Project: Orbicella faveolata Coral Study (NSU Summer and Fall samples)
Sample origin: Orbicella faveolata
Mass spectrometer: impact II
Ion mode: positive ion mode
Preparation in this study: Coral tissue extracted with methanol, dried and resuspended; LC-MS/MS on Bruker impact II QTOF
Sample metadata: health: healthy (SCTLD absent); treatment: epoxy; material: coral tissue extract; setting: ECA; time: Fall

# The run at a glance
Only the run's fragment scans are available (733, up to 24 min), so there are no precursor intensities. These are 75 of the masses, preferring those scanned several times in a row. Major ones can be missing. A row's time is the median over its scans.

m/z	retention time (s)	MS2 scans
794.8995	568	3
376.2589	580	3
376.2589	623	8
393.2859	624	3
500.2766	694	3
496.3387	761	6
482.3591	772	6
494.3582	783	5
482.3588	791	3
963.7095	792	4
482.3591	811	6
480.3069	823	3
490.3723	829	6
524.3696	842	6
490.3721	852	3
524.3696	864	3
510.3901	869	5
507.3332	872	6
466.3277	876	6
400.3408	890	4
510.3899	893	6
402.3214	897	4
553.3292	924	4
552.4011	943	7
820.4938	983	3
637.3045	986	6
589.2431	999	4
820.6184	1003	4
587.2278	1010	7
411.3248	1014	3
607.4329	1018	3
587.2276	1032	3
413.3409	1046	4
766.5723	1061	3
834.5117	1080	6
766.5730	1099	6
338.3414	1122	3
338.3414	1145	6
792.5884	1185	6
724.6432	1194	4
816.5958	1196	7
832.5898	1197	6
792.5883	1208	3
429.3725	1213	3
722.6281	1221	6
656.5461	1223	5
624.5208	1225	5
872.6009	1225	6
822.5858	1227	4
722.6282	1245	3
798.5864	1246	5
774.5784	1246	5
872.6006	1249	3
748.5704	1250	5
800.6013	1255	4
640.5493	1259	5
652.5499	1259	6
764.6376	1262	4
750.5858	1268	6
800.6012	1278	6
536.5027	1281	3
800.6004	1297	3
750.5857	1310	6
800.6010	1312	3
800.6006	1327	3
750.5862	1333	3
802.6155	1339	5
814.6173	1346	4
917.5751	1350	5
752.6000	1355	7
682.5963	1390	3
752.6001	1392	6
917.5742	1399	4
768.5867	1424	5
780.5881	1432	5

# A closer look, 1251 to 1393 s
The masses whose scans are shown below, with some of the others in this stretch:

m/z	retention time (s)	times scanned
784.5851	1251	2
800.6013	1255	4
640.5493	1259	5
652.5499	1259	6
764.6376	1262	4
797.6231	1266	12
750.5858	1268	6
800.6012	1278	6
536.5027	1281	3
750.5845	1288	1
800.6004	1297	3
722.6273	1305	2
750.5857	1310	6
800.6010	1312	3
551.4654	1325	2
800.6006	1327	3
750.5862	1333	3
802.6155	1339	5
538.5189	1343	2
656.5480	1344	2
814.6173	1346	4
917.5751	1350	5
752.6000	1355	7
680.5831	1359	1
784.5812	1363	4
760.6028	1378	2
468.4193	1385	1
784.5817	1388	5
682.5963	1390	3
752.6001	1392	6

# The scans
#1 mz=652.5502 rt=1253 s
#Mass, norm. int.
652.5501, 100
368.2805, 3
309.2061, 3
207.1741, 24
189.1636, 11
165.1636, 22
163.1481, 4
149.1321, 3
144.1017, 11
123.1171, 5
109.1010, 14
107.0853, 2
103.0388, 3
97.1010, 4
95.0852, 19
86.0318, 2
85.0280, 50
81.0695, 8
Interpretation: Ion C39H74NO6+, likely [M]+ of C39H74NO6; structure open. A better scan would help confirm this.
Fragment ions:
  81.0695 C6H9+
  85.0280 C4H5O2+
  95.0852 C7H11+
  97.1010 C7H13+
  103.0388 C4H7O3+
  107.0853 C8H11+
  109.1010 C8H13+
  123.1171 C9H15+
  144.1017 C7H14NO2+
  149.1321 C11H17+
  163.1481 C12H19+
  165.1636 C12H21+
  189.1636 C14H21+
  207.1741 C14H23O+
  309.2061 C18H29O4+
  652.5501 precursor

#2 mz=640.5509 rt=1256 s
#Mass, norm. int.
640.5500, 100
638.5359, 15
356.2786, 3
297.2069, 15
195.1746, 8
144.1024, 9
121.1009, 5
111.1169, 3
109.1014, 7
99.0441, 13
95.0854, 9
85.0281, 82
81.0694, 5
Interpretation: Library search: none. Candidate ion formulas, none certain: C38H74NO6+, score 0.88. Assuming C38H74NO6+: assigned ions: 195.1746 C13H23O+, 121.1009 C9H13+, 111.1169 C8H15+, 109.1014 C8H13+, 99.0441 C5H7O2+, 95.0854 C7H11+, 85.0281 C4H5O2+, 81.0694 C6H9+.

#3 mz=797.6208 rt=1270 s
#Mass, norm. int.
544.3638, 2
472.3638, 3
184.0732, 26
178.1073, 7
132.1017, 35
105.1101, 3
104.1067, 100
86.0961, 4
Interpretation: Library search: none. Formula: undetermined. By mass alone: 132.1017 C6H14NO2+, 104.1067 C5H14NO+. Commonly read as 104.1067 (choline), though other structures fit.

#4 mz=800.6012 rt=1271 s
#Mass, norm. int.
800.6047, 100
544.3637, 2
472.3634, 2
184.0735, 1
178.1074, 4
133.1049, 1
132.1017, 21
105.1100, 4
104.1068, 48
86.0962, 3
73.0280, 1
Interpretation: Tentative composition C48H82NO8+.
Fragment ions:
  86.0962 C5H12N+
  104.1068 C5H14NO+
  132.1017 C6H14NO2+
  178.1074 C7H16NO4+
  472.3634 C26H50NO6+
  544.3637 C32H50NO6+
  800.6047 precursor

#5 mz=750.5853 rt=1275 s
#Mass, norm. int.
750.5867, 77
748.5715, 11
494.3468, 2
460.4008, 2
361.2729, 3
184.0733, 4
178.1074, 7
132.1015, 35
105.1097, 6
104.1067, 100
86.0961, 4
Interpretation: Ion C44H80NO8+, likely [M+H]+ of C44H79NO8; structure open.
Fragment ions:
  86.0961 C5H12N+
  104.1067 C5H14NO+
  132.1015 C6H14NO2+
  178.1074 C7H16NO4+
  750.5867 precursor

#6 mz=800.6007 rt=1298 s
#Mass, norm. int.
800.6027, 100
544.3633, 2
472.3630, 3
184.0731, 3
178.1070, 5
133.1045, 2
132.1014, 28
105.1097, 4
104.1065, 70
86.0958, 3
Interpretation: Tentative composition C48H82NO8+.
Fragment ions:
  86.0958 C5H12N+
  104.1065 C5H14NO+
  132.1014 C6H14NO2+
  178.1070 C7H16NO4+
  800.6027 precursor

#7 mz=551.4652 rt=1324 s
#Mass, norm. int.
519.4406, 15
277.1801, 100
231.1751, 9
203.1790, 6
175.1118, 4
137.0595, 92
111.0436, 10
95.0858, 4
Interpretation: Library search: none. Candidate ion formulas, none certain: C34H63O5+, score 0.76. Assuming C34H63O5+: peaks explained: 519.4406 C33H59O4+, 277.1801 C17H25O3+, 203.1790 C15H23+, 137.0595 C8H9O2+, 111.0436 C6H7O2+.

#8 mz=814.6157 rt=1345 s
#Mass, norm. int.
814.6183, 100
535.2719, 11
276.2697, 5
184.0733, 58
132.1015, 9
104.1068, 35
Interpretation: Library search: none. Formula: undetermined. By mass alone: 132.1015 C6H14NO2+, 104.1068 C5H14NO+. Commonly read as 104.1068 (choline), though other structures fit.

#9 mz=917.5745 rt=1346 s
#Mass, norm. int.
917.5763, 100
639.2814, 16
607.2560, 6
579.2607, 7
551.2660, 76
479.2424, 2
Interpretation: Tentative composition C56H77N4O7+.
Ranked candidates for C56H76N4O7 [M+H]+:
  C=Cc1c(C)c2cc3nc(c4c5nc(cc6[nH]c(cc1[nH]2)c(C)c6CC)C(C)=C5C(=O)OC4(OC)C(=O)OC)C(CCC(=O)OCC=C(C)CCCC(C)CCCC(C)CCCC(C)C)C3C 0.13
  C=Cc1c2[nH]c(c1C)C=C1N=C(C(=C(O)C(=O)OC)C3=NC(=CC4=NC(=C2)C(C)=C4CC)C(C)=C3C(=O)OC)C(CCC(=O)OCC=C(C)CCCC(C)CCCC(C)CCCC(C)C)C1C 0.06
  other 0.81
Fragment ions:
  551.2660 C33H35N4O4+
  579.2607 C34H35N4O5+
  607.2560 C35H35N4O6+
  639.2814 C36H39N4O7+
  917.5763 precursor

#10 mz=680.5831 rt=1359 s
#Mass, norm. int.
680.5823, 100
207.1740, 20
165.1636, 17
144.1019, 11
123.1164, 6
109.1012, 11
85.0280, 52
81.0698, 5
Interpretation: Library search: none. Candidate ion formulas, none certain: C41H78NO6+, score 0.70. Assuming C41H78NO6+: fragments: 207.1740 C14H23O+, 165.1636 C12H21+, 123.1164 C9H15+, 109.1012 C8H13+, 85.0280 C4H5O2+, 81.0698 C6H9+.

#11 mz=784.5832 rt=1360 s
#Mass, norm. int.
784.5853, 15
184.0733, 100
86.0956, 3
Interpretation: Ion C44H83NO8P+, likely [M+H]+ of C44H82NO8P; structure open. A better scan would help confirm this.

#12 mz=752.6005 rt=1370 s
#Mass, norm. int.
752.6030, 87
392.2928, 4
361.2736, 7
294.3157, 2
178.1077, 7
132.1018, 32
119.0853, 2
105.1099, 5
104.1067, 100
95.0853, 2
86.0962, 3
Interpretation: Tentative composition C44H82NO8+.
Fragment ions:
  104.1067 C5H14NO+
  132.1018 C6H14NO2+
  178.1077 C7H16NO4+
  361.2736 C23H37O3+
  752.6030 precursor

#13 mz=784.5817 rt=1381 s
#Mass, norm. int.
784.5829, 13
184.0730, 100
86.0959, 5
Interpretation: Ion C44H83NO8P+, likely [M+H]+ of C44H82NO8P; structure open. A better scan would help confirm this.
Fragment ions:
  86.0959 C5H12N+
  784.5829 precursor

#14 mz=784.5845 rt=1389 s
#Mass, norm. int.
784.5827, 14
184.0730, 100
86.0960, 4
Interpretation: Ion C44H83NO8P+, likely [M+H]+ of C44H82NO8P; structure open. A better scan would help confirm this.

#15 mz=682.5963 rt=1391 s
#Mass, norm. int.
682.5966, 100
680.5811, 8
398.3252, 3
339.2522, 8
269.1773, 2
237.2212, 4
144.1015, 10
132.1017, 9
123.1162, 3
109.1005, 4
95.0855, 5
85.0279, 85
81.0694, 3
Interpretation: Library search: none. Candidate ion formulas, none certain: C41H80NO6+, score 0.88. Assuming C41H80NO6+: peaks explained: 339.2522 C20H35O4+, 237.2212 C16H29O+, 109.1005 C8H13+, 95.0855 C7H11+, 85.0279 C4H5O2+.

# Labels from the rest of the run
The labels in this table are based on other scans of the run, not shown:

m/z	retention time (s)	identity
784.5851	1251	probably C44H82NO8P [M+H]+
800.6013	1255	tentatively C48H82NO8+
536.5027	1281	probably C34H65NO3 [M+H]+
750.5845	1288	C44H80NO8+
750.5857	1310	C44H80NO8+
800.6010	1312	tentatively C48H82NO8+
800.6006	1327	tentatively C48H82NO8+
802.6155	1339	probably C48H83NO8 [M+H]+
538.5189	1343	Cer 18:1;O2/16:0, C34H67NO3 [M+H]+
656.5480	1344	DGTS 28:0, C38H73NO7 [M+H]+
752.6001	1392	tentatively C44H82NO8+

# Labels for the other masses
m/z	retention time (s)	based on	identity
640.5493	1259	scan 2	unknown
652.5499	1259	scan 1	probably C39H74NO6 [M]+
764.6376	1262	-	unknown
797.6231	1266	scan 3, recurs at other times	unknown (perhaps background, or a peak's tail)
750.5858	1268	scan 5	probably C44H79NO8 [M+H]+
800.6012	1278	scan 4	tentatively C48H82NO8+
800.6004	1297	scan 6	tentatively C48H82NO8+
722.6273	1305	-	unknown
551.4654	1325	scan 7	unknown
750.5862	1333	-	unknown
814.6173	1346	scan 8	unknown
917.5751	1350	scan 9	tentatively C56H77N4O7+
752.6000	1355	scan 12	tentatively C44H82NO8+
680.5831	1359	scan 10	unknown
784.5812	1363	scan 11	probably C44H82NO8P [M+H]+
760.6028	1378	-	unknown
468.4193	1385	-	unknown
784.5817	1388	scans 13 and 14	probably C44H82NO8P [M+H]+
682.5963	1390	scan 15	unknown